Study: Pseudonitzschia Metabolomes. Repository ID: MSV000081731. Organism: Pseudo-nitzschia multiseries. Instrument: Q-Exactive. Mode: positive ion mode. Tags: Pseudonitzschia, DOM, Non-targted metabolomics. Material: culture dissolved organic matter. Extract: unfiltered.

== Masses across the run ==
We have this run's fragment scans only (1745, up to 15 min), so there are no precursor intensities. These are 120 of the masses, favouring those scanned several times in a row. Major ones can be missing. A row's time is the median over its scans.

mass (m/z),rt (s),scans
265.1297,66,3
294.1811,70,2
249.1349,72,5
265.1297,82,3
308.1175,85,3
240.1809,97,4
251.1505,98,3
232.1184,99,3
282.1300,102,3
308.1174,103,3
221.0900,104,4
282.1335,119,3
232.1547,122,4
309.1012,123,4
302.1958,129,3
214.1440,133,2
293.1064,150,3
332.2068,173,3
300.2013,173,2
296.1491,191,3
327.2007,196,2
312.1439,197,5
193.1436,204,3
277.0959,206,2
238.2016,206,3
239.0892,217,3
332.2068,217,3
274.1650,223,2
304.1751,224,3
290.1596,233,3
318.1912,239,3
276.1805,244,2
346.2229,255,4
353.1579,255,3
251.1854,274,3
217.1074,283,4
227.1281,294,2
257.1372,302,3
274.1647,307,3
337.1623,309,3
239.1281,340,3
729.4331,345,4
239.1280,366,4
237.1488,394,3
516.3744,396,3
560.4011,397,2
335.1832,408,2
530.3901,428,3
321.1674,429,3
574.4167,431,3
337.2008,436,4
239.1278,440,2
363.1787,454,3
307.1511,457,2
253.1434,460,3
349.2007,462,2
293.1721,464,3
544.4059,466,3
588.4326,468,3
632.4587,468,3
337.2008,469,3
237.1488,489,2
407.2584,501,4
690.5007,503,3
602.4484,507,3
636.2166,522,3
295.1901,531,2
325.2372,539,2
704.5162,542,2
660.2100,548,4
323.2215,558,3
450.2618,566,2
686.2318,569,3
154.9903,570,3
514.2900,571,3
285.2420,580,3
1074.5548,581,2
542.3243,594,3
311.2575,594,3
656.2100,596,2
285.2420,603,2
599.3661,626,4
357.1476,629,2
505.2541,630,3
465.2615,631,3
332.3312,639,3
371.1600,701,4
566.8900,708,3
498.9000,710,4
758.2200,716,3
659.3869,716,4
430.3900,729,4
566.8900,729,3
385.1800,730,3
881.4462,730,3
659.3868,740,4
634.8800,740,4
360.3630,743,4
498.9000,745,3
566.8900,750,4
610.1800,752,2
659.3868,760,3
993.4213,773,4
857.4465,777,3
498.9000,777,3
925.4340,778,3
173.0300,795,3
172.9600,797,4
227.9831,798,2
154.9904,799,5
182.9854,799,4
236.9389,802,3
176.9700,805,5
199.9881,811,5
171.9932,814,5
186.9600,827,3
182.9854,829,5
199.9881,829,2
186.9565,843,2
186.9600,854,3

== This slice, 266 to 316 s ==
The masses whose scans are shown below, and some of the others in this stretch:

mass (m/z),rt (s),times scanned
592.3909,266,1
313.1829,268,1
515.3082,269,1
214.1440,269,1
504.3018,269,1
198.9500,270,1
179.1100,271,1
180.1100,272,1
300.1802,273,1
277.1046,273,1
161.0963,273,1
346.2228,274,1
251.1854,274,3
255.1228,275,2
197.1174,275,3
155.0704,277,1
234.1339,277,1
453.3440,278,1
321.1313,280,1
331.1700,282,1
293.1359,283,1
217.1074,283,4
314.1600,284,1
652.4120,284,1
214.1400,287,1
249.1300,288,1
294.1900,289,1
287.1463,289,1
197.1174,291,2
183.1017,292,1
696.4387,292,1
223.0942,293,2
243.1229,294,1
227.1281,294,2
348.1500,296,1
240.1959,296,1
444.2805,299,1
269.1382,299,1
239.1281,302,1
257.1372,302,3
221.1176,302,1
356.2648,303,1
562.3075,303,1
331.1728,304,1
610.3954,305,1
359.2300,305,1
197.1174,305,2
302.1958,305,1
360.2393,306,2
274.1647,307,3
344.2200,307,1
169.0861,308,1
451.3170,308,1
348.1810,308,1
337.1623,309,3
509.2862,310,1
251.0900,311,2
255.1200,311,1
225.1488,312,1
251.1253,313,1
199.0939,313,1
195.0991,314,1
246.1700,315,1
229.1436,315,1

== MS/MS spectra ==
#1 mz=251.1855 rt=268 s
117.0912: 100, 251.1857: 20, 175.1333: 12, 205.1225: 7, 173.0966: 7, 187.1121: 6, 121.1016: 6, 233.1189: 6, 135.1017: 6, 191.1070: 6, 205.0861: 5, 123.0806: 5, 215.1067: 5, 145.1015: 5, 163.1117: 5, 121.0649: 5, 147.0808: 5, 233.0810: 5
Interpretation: C12H27O5+; most likely C12H26O5 as [M+H]+. No structure assigned. (p = 0.99).
Peak formulas, by exact mass:
- 117.0912: C6H13O2+
- 121.0649: C8H9O+
- 121.1016: C9H13+
- 123.0806: C8H11O+
- 135.1017: C6H15O3+
- 163.1117: C11H15O+
- 175.1333: C9H19O3+
- 251.1857: C12H27O5+ (precursor)

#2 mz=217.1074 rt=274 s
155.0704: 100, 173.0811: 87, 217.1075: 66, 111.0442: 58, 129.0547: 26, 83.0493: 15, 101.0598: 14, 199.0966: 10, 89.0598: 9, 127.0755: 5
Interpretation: Composition C10H17O5+; not identified further. (p = 0.99).
Peak formulas, by exact mass:
- 83.0493: C5H7O+
- 89.0598: C4H9O2+
- 101.0598: C5H9O2+
- 111.0442: C6H7O2+
- 127.0755: C7H11O2+
- 129.0547: C6H9O3+
- 155.0704: C8H11O3+
- 173.0811: C8H13O4+
- 199.0966: C10H15O4+
- 217.1075: C10H17O5+ (precursor)

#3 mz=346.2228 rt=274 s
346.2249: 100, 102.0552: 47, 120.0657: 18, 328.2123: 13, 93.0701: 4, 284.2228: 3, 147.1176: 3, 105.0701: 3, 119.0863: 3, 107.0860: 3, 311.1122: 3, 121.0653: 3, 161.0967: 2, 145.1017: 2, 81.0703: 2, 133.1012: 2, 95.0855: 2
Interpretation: C17H32NO6+; most likely C17H31NO6 as [M+H]+. No structure assigned. (p = 0.75).
Peak formulas, by exact mass:
- 81.0703: C6H9+
- 93.0701: C7H9+
- 95.0855: C7H11+
- 102.0552: C4H8NO2+
- 105.0701: C8H9+
- 107.0860: C8H11+
- 119.0863: C9H11+
- 120.0657: C4H10NO3+
- 121.0653: C8H9O+
- 133.1012: C10H13+
- 145.1017: C11H13+
- 147.1176: C11H15+
- 161.0967: C11H13O+
- 284.2228: C16H30NO3+
- 328.2123: C17H30NO5+
- 346.2249: C17H32NO6+ (precursor)

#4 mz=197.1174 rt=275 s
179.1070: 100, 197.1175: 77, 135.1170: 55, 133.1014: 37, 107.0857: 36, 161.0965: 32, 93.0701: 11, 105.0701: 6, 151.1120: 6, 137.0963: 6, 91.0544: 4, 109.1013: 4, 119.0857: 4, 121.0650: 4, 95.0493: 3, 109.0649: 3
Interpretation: Putatively Loliolide (C11H16O3, [M+H]+): CC1(C)CC(O)CC2(C)OC(=O)C=C12. Belongs to Organoheterocyclic compounds > Benzofurans.
Peak formulas, by exact mass:
- 91.0544: C7H7+
- 93.0701: C7H9+
- 95.0493: C6H7O+
- 105.0701: C8H9+
- 107.0857: C8H11+
- 109.0649: C7H9O+
- 109.1013: C8H13+
- 119.0857: C9H11+
- 121.0650: C8H9O+
- 133.1014: C10H13+
- 135.1170: C10H15+
- 137.0963: C9H13O+
- 151.1120: C10H15O+
- 161.0965: C11H13O+
- 179.1070: C11H15O2+
- 197.1175: C11H17O3+ (precursor)

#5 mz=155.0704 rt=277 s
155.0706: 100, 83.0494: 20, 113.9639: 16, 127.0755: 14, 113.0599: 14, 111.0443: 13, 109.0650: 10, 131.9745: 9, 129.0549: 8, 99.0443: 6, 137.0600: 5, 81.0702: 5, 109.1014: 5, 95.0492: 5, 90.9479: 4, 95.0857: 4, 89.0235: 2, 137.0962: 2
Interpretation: Composition C8H11O3+; not identified further. Possibly formed in the source. (p = 0.99).
Peak formulas, by exact mass:
- 81.0702: C6H9+
- 83.0494: C5H7O+
- 89.0235: C3H5O3+
- 95.0492: C6H7O+
- 99.0443: C5H7O2+
- 109.0650: C7H9O+
- 111.0443: C6H7O2+
- 113.0599: C6H9O2+
- 127.0755: C7H11O2+
- 129.0549: C6H9O3+
- 137.0600: C8H9O2+
- 155.0706: C8H11O3+ (precursor)

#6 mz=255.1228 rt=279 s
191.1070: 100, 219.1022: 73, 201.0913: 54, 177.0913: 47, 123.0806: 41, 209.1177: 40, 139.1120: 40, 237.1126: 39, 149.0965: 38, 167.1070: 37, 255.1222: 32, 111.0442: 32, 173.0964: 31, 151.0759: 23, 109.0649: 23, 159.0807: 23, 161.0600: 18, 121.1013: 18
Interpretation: C13H19O5+; most likely C13H18O5 as [M+H]+. No structure assigned. (p = 0.92).
Peak formulas, by exact mass:
- 109.0649: C7H9O+
- 111.0442: C6H7O2+
- 121.1013: C9H13+
- 123.0806: C8H11O+
- 139.1120: C9H15O+
- 149.0965: C10H13O+
- 151.0759: C9H11O2+
- 159.0807: C11H11O+
- 161.0600: C10H9O2+
- 167.1070: C10H15O2+
- 173.0964: C12H13O+
- 177.0913: C11H13O2+
- 191.1070: C12H15O2+
- 201.0913: C13H13O2+
- 209.1177: C12H17O3+
- 219.1022: C13H15O3+
- 237.1126: C13H17O4+
- 255.1222: C13H19O5+ (precursor)

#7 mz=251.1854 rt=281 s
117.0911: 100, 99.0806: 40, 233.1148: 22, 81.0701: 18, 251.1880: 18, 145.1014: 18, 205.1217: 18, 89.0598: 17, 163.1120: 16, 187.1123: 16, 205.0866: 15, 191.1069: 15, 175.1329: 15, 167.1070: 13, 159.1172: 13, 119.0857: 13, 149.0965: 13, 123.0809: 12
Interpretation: C12H27O5+; most likely C12H26O5 as [M+H]+. No structure assigned. (p = 0.96). Class: Organooxygen compounds.
Peak formulas, by exact mass:
- 81.0701: C6H9+
- 89.0598: C4H9O2+
- 99.0806: C6H11O+
- 117.0911: C6H13O2+
- 119.0857: C9H11+
- 123.0809: C8H11O+
- 149.0965: C10H13O+
- 163.1120: C11H15O+
- 167.1070: C10H15O2+
- 175.1329: C9H19O3+
- 251.1880: C12H27O5+ (precursor)

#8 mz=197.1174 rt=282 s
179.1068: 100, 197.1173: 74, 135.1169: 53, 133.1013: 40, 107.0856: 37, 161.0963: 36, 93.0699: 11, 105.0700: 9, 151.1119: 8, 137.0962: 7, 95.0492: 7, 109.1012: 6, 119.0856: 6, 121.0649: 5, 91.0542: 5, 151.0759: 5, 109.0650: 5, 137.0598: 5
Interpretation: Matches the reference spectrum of Loliolide. Formula C11H16O3, ion [M+H]+, structure CC1(C)CC(O)CC2(C)OC(=O)C=C12.
Peak formulas, by exact mass:
- 91.0542: C7H7+
- 93.0699: C7H9+
- 95.0492: C6H7O+
- 105.0700: C8H9+
- 107.0856: C8H11+
- 109.0650: C7H9O+
- 109.1012: C8H13+
- 119.0856: C9H11+
- 121.0649: C8H9O+
- 133.1013: C10H13+
- 135.1169: C10H15+
- 137.0598: C8H9O2+
- 137.0962: C9H13O+
- 151.0759: C9H11O2+
- 151.1119: C10H15O+
- 161.0963: C11H13O+
- 179.1068: C11H15O2+
- 197.1173: C11H17O3+ (precursor)

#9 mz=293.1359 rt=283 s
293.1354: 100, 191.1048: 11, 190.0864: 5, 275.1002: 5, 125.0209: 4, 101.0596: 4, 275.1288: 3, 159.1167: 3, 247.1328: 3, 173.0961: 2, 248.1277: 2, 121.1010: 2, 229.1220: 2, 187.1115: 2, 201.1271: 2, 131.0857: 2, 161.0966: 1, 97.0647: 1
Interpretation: C14H22NaO5+; most likely C14H22O5 as [M+Na]+. No structure assigned. (p = 0.91).
Peak formulas, by exact mass:
- 97.0647: C6H9O+
- 101.0596: C5H9O2+
- 121.1010: C9H13+
- 125.0209: C4H6NaO3+
- 131.0857: C10H11+
- 159.1167: C12H15+
- 161.0966: C11H13O+
- 173.0961: C12H13O+
- 187.1115: C13H15O+
- 191.1048: C10H16NaO2+
- 201.1271: C14H17O+
- 293.1354: C14H22NaO5+ (precursor)

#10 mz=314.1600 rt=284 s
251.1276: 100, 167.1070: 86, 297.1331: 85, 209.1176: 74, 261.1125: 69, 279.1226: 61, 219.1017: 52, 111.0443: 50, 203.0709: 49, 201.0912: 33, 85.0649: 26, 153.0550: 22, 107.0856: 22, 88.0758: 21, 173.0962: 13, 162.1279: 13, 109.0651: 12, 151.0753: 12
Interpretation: Composition C15H24NO6+; not identified further. (p = 1.00).
Peak formulas, by exact mass:
- 85.0649: C5H9O+
- 107.0856: C8H11+
- 109.0651: C7H9O+
- 111.0443: C6H7O2+
- 151.0753: C9H11O2+
- 153.0550: C8H9O3+
- 162.1279: C11H16N+
- 167.1070: C10H15O2+
- 173.0962: C12H13O+
- 201.0912: C13H13O2+
- 203.0709: C12H11O3+
- 209.1176: C12H17O3+
- 219.1017: C13H15O3+
- 251.1276: C14H19O4+
- 261.1125: C15H17O4+
- 279.1226: C15H19O5+
- 297.1331: C15H21O6+

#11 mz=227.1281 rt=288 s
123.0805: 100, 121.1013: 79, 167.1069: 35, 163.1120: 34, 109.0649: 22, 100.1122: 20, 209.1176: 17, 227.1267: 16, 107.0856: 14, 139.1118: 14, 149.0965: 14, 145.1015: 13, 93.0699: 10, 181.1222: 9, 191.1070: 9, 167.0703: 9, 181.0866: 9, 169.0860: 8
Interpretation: Composition C12H19O4+; not identified further. (p = 1.00).
Peak formulas, by exact mass:
- 93.0699: C7H9+
- 107.0856: C8H11+
- 109.0649: C7H9O+
- 121.1013: C9H13+
- 123.0805: C8H11O+
- 139.1118: C9H15O+
- 145.1015: C11H13+
- 149.0965: C10H13O+
- 163.1120: C11H15O+
- 167.0703: C9H11O3+
- 167.1069: C10H15O2+
- 169.0860: C9H13O3+
- 181.0866: C10H13O3+
- 181.1222: C11H17O2+
- 191.1070: C12H15O2+
- 209.1176: C12H17O3+
- 227.1267: C12H19O4+ (precursor)

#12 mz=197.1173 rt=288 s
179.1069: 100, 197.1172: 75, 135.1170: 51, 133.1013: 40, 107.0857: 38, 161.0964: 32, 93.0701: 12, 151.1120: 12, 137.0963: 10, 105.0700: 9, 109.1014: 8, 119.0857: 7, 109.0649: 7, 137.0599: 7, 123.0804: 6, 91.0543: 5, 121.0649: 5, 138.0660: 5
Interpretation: C11H16O3, seen as [M+H]+. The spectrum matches Loliolide, C1(O)CC(C)(C)C2=CC(=O)OC2(C)C1 (MSI level 2).
Peak formulas, by exact mass:
- 91.0543: C7H7+
- 93.0701: C7H9+
- 105.0700: C8H9+
- 107.0857: C8H11+
- 109.0649: C7H9O+
- 109.1014: C8H13+
- 119.0857: C9H11+
- 121.0649: C8H9O+
- 123.0804: C8H11O+
- 133.1013: C10H13+
- 135.1170: C10H15+
- 137.0599: C8H9O2+
- 137.0963: C9H13O+
- 151.1120: C10H15O+
- 161.0964: C11H13O+
- 179.1069: C11H15O2+
- 197.1172: C11H17O3+ (precursor)

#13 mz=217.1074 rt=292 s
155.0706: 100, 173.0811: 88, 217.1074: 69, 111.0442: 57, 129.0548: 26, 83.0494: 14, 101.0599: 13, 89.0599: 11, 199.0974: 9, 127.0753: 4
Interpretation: Composition C10H17O5+; not identified further. (p = 0.99).
Peak formulas, by exact mass:
- 83.0494: C5H7O+
- 89.0599: C4H9O2+
- 101.0599: C5H9O2+
- 111.0442: C6H7O2+
- 127.0753: C7H11O2+
- 129.0548: C6H9O3+
- 155.0706: C8H11O3+
- 173.0811: C8H13O4+
- 199.0974: C10H15O4+
- 217.1074: C10H17O5+ (precursor)

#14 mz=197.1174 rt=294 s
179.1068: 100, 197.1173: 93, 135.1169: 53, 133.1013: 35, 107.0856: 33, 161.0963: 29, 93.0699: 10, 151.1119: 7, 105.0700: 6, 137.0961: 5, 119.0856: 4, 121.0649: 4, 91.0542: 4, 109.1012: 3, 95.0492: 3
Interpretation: [M+H]+ of Loliolide (C11H16O3); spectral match. OC1CC(C)(C)C2=CC(=O)OC2(C)C1.
Peak formulas, by exact mass:
- 91.0542: C7H7+
- 93.0699: C7H9+
- 95.0492: C6H7O+
- 105.0700: C8H9+
- 107.0856: C8H11+
- 109.1012: C8H13+
- 119.0856: C9H11+
- 121.0649: C8H9O+
- 133.1013: C10H13+
- 135.1169: C10H15+
- 137.0961: C9H13O+
- 151.1119: C10H15O+
- 161.0963: C11H13O+
- 179.1068: C11H15O2+
- 197.1173: C11H17O3+ (precursor)

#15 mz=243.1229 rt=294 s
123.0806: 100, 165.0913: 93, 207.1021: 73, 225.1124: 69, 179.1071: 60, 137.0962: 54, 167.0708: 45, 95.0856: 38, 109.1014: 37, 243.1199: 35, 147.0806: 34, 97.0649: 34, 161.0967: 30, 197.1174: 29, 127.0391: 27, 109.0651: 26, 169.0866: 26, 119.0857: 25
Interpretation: C12H19O5+; most likely C12H18O5 as [M+H]+. No structure assigned. (p = 0.75).
Peak formulas, by exact mass:
- 95.0856: C7H11+
- 97.0649: C6H9O+
- 109.0651: C7H9O+
- 109.1014: C8H13+
- 119.0857: C9H11+
- 123.0806: C8H11O+
- 127.0391: C6H7O3+
- 137.0962: C9H13O+
- 147.0806: C10H11O+
- 161.0967: C11H13O+
- 165.0913: C10H13O2+
- 167.0708: C9H11O3+
- 169.0866: C9H13O3+
- 179.1071: C11H15O2+
- 197.1174: C11H17O3+
- 207.1021: C12H15O3+
- 225.1124: C12H17O4+

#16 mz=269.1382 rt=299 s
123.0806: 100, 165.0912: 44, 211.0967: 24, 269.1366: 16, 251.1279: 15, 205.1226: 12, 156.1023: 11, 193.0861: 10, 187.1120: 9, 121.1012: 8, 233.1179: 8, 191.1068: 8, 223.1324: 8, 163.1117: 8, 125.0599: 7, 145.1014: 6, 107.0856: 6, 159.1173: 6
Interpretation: Composition C14H21O5+; not identified further. This scan alone may not settle the call. (p = 0.96).
Peak formulas, by exact mass:
- 107.0856: C8H11+
- 121.1012: C9H13+
- 123.0806: C8H11O+
- 125.0599: C7H9O2+
- 145.1014: C11H13+
- 159.1173: C12H15+
- 163.1117: C11H15O+
- 165.0912: C10H13O2+
- 187.1120: C13H15O+
- 191.1068: C12H15O2+
- 193.0861: C11H13O3+
- 205.1226: C13H17O2+
- 211.0967: C11H15O4+
- 223.1324: C13H19O3+
- 233.1179: C14H17O3+
- 251.1279: C14H19O4+
- 269.1366: C14H21O5+ (precursor)

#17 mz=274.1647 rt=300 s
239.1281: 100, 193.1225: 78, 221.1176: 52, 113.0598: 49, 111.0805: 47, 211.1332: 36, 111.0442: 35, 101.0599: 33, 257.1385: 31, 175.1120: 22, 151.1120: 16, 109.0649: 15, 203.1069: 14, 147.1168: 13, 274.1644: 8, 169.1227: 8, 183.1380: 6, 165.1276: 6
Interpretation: C13H24NO5+; most likely C13H20O5 as [M+NH4]+. No structure assigned. (p = 0.99).
Peak formulas, by exact mass:
- 101.0599: C5H9O2+
- 109.0649: C7H9O+
- 111.0442: C6H7O2+
- 111.0805: C7H11O+
- 113.0598: C6H9O2+
- 147.1168: C11H15+
- 151.1120: C10H15O+
- 165.1276: C11H17O+
- 169.1227: C10H17O2+
- 175.1120: C12H15O+
- 183.1380: C11H19O2+
- 193.1225: C12H17O2+
- 203.1069: C13H15O2+
- 211.1332: C12H19O3+
- 221.1176: C13H17O3+
- 239.1281: C13H19O4+
- 257.1385: C13H21O5+
- 274.1644: C13H24NO5+ (precursor)
Candidates for C13H20O5 [M+NH4]+, with the chance of each:
- 0.37 CC1CC(C)(C2OC(=O)C(C)C(O)C2C)OC1=O
- 0.08 CC(=O)C1(C)CC2(O)CC(C)(C(C)=O)OC2(C)O1
- 0.55 other

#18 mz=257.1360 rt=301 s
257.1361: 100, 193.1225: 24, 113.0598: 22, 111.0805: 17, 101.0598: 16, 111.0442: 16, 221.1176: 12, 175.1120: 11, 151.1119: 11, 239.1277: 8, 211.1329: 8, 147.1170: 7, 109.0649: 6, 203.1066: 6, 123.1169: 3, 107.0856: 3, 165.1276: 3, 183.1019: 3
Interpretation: Elutes with scan 17, and together they fit one molecule, C13H20O5, as [M+NH4]+ there and [M+H]+ here. From this scan alone: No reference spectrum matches. Formula: undetermined. By mass alone: 147.1170 C11H15+, 107.0856 C8H11+, 101.0598 C5H9O2+.

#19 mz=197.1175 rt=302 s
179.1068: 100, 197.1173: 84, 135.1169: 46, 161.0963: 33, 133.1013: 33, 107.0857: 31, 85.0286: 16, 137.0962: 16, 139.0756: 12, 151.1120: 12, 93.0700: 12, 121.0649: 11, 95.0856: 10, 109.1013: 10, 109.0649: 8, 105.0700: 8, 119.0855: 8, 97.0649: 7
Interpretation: Neutral formula C11H16O3 ([M+H]+); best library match Loliolide, SMILES CC1(C)CC(O)CC2(C)OC(=O)C=C12. Isomers are not excluded. Compound class: Organoheterocyclic compounds > Benzofurans.
Peak formulas, by exact mass:
- 93.0700: C7H9+
- 95.0856: C7H11+
- 105.0700: C8H9+
- 107.0857: C8H11+
- 109.0649: C7H9O+
- 109.1013: C8H13+
- 119.0855: C9H11+
- 121.0649: C8H9O+
- 133.1013: C10H13+
- 135.1169: C10H15+
- 137.0962: C9H13O+
- 151.1120: C10H15O+
- 161.0963: C11H13O+
- 179.1068: C11H15O2+
- 197.1173: C11H17O3+ (precursor)

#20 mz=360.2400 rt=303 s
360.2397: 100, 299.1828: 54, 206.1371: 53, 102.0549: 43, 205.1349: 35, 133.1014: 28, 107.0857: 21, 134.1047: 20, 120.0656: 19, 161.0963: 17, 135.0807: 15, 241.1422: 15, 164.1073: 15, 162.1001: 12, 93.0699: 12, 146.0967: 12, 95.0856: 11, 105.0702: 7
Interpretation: C18H34NO6+; most likely C18H33NO6 as [M+H]+. No structure assigned. This scan alone may not settle the call. (p = 0.81).
Peak formulas, by exact mass:
- 93.0699: C7H9+
- 95.0856: C7H11+
- 102.0549: C4H8NO2+
- 105.0702: C8H9+
- 107.0857: C8H11+
- 120.0656: C4H10NO3+
- 133.1014: C10H13+
- 135.0807: C9H11O+
- 146.0967: C10H12N+
- 161.0963: C11H13O+
- 164.1073: C10H14NO+
- 360.2397: C18H34NO6+ (precursor)

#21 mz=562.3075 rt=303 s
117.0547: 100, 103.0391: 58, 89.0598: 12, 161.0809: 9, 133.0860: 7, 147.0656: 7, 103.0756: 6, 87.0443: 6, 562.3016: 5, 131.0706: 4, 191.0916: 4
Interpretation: Tentatively COC(=O)COCCOCCOCCOCCOCCOCCOCCOCCOCCOCC(=O)O (C23H44O14, [M+NH4]+). (p = 0.63).
Peak formulas, by exact mass:
- 87.0443: C4H7O2+
- 89.0598: C4H9O2+
- 103.0391: C4H7O3+
- 103.0756: C5H11O2+
- 117.0547: C5H9O3+
- 133.0860: C6H13O3+
- 147.0656: C6H11O4+
- 161.0809: C7H13O4+
- 562.3016: C23H48NO14+ (precursor)
Candidates for C23H44O14 [M+NH4]+, with the chance of each:
- 0.63 COC(=O)COCCOCCOCCOCCOCCOCCOCCOCCOCCOCC(=O)O
- 0.37 other

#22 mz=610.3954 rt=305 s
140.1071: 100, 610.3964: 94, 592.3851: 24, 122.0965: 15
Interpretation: Tentative composition C33H56NO9+. (p = 0.58).
Peak formulas, by exact mass:
- 122.0965: C8H12N+
- 140.1071: C8H14NO+
- 592.3851: C33H54NO8+
- 610.3964: C33H56NO9+ (precursor)

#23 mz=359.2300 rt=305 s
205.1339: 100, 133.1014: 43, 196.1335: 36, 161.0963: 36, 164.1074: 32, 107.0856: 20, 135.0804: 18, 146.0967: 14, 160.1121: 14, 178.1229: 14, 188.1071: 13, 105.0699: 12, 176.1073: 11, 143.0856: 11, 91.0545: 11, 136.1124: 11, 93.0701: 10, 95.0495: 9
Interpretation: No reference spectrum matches. Formula candidates: C16H31N4O5+, score 0.67. Top candidate: [M+H]+ of C16H30N4O5. If C16H31N4O5+: assigned product ions: 196.1335 C11H18NO2+, 188.1071 C12H14NO+, 178.1229 C11H16NO+, 176.1073 C11H14NO+, 164.1074 C10H14NO+, 161.0963 C11H13O+, 160.1121 C11H14N+, 146.0967 C10H12N+, 143.0856 C11H11+, 136.1124 C9H14N+, 135.0804 C9H11O+, 133.1014 C10H13+, 107.0856 C8H11+, 105.0699 C8H9+, 95.0495 C6H7O+, 93.0701 C7H9+, 91.0545 C7H7+.

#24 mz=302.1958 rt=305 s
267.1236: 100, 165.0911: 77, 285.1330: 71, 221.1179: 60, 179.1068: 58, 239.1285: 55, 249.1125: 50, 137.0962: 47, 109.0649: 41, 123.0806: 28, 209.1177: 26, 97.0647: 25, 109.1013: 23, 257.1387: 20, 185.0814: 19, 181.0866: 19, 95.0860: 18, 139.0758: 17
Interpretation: Tentative composition C15H28NO5+. This scan alone may not settle the call. (p = 0.90).
Peak formulas, by exact mass:
- 95.0860: C7H11+
- 97.0647: C6H9O+
- 109.0649: C7H9O+
- 109.1013: C8H13+
- 123.0806: C8H11O+
- 137.0962: C9H13O+
- 139.0758: C8H11O2+
- 165.0911: C10H13O2+
- 185.0814: C9H13O4+
- 209.1177: C12H17O3+
- 221.1179: C13H17O3+
- 239.1285: C13H19O4+
- 257.1387: C13H21O5+

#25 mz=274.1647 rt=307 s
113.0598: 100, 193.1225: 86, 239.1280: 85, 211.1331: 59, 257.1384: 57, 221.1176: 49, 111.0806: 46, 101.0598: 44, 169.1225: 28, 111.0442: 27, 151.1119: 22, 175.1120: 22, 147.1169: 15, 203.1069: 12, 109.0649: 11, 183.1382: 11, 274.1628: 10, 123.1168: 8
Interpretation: C13H24NO5+; most likely C13H20O5 as [M+NH4]+. No structure assigned. (p = 0.99).
Peak formulas, by exact mass:
- 101.0598: C5H9O2+
- 109.0649: C7H9O+
- 111.0442: C6H7O2+
- 111.0806: C7H11O+
- 113.0598: C6H9O2+
- 123.1168: C9H15+
- 147.1169: C11H15+
- 151.1119: C10H15O+
- 169.1225: C10H17O2+
- 175.1120: C12H15O+
- 183.1382: C11H19O2+
- 193.1225: C12H17O2+
- 203.1069: C13H15O2+
- 211.1331: C12H19O3+
- 221.1176: C13H17O3+
- 239.1280: C13H19O4+
- 257.1384: C13H21O5+
- 274.1628: C13H24NO5+ (precursor)
Candidates for C13H20O5 [M+NH4]+, with the chance of each:
- 0.37 CC1CC(C)(C2OC(=O)C(C)C(O)C2C)OC1=O
- 0.08 CC(=O)C1(C)CC2(O)CC(C)(C(C)=O)OC2(C)O1
- 0.55 other

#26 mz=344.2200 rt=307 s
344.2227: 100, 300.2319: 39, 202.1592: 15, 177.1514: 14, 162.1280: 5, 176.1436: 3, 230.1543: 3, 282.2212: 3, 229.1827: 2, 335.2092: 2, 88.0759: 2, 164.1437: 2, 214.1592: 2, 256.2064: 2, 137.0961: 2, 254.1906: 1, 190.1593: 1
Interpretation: C21H30NO3+; most likely C21H29NO3 as [M+H]+. No structure assigned. (p = 0.71).
Peak formulas, by exact mass:
- 88.0759: C4H10NO+
- 137.0961: C9H13O+
- 162.1280: C11H16N+
- 164.1437: C11H18N+
- 176.1436: C12H18N+
- 177.1514: C12H19N+•
- 202.1592: C14H20N+
- 214.1592: C15H20N+
- 230.1543: C15H20NO+
- 256.2064: C18H26N+
- 282.2212: C20H28N+
- 300.2319: C20H30NO+
- 344.2227: C21H30NO3+ (precursor)

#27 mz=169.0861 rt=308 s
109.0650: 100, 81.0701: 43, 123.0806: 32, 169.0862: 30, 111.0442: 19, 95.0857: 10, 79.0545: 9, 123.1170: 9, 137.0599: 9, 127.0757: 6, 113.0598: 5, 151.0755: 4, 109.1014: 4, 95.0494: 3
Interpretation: Composition C9H13O3+; not identified further. (p = 1.00).
Peak formulas, by exact mass:
- 79.0545: C6H7+
- 81.0701: C6H9+
- 95.0857: C7H11+
- 109.0650: C7H9O+
- 111.0442: C6H7O2+
- 113.0598: C6H9O2+
- 123.0806: C8H11O+
- 127.0757: C7H11O2+
- 137.0599: C8H9O2+
- 151.0755: C9H11O2+
- 169.0862: C9H13O3+ (precursor)

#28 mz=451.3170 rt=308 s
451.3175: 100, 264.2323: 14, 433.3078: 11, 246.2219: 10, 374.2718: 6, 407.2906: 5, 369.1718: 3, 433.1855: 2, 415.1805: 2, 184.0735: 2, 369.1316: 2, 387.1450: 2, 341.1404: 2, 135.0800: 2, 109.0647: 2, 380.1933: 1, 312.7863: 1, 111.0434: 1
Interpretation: Tentative composition C25H43N2O5+. (p = 0.61).
Peak formulas, by exact mass:
- 109.0647: C7H9O+
- 111.0434: C6H7O2+
- 135.0800: C9H11O+
- 246.2219: C17H28N+
- 264.2323: C17H30NO+
- 407.2906: C23H39N2O4+
- 433.3078: C25H41N2O4+
- 451.3175: C25H43N2O5+ (precursor)
Candidates, with the chance of each:
- 0.16 CCCCNC(=O)C(C)CC(O)C(N)CC(Cc1cccc(C(=O)OC)c1OC)C(C)C as [M+H]+
- 0.03 CCCCCCCCc1ccc(CCC(COC(C)=O)(COC(C)=O)NC(C)=O)cc1 as [M+NH4]+
- 0.81 other

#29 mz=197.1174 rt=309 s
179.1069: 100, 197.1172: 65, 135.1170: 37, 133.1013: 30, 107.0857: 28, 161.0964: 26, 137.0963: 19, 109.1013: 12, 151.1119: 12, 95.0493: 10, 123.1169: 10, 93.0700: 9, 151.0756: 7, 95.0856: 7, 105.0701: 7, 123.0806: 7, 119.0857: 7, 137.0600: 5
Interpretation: Loliolide, C11H16O3, [M+H]+, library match (level 2). SMILES CC1(C)CC(O)CC2(C)OC(=O)C=C12.
Peak formulas, by exact mass:
- 93.0700: C7H9+
- 95.0493: C6H7O+
- 95.0856: C7H11+
- 105.0701: C8H9+
- 107.0857: C8H11+
- 109.1013: C8H13+
- 119.0857: C9H11+
- 123.0806: C8H11O+
- 123.1169: C9H15+
- 133.1013: C10H13+
- 135.1170: C10H15+
- 137.0600: C8H9O2+
- 137.0963: C9H13O+
- 151.0756: C9H11O2+
- 151.1119: C10H15O+
- 161.0964: C11H13O+
- 179.1069: C11H15O2+
- 197.1172: C11H17O3+ (precursor)

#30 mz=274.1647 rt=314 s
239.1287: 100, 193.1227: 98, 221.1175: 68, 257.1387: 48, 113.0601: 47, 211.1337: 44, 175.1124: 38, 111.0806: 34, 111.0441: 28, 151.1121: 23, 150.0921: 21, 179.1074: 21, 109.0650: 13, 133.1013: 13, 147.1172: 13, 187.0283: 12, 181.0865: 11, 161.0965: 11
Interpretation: Composition C13H24NO5+; not identified further. (p = 1.00).
Peak formulas, by exact mass:
- 109.0650: C7H9O+
- 111.0441: C6H7O2+
- 111.0806: C7H11O+
- 113.0601: C6H9O2+
- 133.1013: C10H13+
- 147.1172: C11H15+
- 150.0921: C9H12NO+
- 151.1121: C10H15O+
- 161.0965: C11H13O+
- 175.1124: C12H15O+
- 179.1074: C11H15O2+
- 181.0865: C10H13O3+
- 193.1227: C12H17O2+
- 211.1337: C12H19O3+
- 221.1175: C13H17O3+
- 239.1287: C13H19O4+
- 257.1387: C13H21O5+

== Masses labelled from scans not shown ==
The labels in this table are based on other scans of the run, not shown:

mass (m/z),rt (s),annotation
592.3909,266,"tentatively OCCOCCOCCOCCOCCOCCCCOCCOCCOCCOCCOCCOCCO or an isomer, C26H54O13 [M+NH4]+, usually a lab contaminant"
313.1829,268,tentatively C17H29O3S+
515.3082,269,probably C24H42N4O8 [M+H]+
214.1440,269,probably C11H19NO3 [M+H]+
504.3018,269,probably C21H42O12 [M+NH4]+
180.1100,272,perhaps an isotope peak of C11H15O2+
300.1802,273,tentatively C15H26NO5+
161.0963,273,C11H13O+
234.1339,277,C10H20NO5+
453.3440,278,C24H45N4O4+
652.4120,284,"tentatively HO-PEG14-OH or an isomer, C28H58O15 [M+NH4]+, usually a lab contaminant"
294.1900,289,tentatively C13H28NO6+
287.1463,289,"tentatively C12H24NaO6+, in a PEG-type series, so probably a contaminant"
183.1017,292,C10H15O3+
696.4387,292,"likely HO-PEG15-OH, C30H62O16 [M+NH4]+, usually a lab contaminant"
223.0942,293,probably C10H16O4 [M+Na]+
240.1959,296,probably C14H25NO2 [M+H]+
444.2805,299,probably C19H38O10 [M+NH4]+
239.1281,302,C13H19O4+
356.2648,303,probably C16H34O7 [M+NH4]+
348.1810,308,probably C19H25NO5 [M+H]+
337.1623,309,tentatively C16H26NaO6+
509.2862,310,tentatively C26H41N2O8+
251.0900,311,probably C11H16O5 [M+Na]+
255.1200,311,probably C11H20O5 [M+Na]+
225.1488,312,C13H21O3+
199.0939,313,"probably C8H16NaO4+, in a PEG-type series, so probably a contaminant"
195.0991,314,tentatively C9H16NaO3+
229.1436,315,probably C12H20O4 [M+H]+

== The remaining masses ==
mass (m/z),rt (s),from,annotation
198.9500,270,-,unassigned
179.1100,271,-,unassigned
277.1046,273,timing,probably [M+Na]+ of the molecule that gives 255.1228 (C13H18O5)
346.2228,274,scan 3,probably C17H31NO6 [M+H]+
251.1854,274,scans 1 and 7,probably C12H26O5 [M+H]+
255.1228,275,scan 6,probably C13H18O5 [M+H]+
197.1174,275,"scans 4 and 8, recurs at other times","putatively Loliolide, C11H16O3 [M+H]+ (perhaps background, or a peak's tail)"
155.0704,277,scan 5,C8H11O3+
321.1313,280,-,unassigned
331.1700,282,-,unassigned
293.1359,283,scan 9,probably C14H22O5 [M+Na]+
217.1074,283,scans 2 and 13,C10H17O5+
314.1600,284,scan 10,C15H24NO6+
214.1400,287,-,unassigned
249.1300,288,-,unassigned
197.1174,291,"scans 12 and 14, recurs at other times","putatively Loliolide, C11H16O3 [M+H]+ (perhaps background, or a peak's tail)"
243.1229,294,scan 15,probably C12H18O5 [M+H]+
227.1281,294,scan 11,C12H19O4+
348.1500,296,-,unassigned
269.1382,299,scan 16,probably C14H21O5+
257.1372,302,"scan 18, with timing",probably [M+H]+ of the molecule that gives 274.1647 (C13H20O5)
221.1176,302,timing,probably [M+H-2H2O]+ of the molecule that gives 274.1647 (C13H20O5)
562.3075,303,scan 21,"tentatively COC(=O)COCCOCCOCCOCCOCCOCCOCCOCCOCCOCC(=O)O, C23H44O14 [M+NH4]+, usually a lab contaminant"
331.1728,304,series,"probably an ethoxylated polymer, one of a series 44.026 Da apart in neutral mass"
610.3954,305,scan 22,tentatively C33H56NO9+
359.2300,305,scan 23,unassigned
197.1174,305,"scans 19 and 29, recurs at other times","putatively Loliolide, C11H16O3 [M+H]+ (perhaps background, or a peak's tail)"
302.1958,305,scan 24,tentatively C15H28NO5+
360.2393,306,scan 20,probably C18H33NO6 [M+H]+
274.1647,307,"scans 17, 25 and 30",probably C13H20O5 [M+NH4]+
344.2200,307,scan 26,probably C21H29NO3 [M+H]+
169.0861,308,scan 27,C9H13O3+
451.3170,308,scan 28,tentatively C25H43N2O5+
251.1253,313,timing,probably [M+Na]+ of the molecule that gives 229.1436 (C12H20O4)
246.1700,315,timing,probably [M+NH4]+ of the molecule that gives 229.1436 (C12H20O4)

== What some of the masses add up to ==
- At 275 s, 2 masses probably come from one molecule, C13H18O5: 255.1228 [M+H]+ and 277.1046 [M+Na]+.
- At 307 s, 3 masses probably come from one molecule, C13H20O5: 274.1647 [M+NH4]+, 257.1372 [M+H]+ and 221.1176 [M+H-2H2O]+.
- At 315 s, 3 masses probably come from one molecule, C12H20O4: 229.1436 [M+H]+, 251.1253 [M+Na]+ and 246.1700 [M+NH4]+.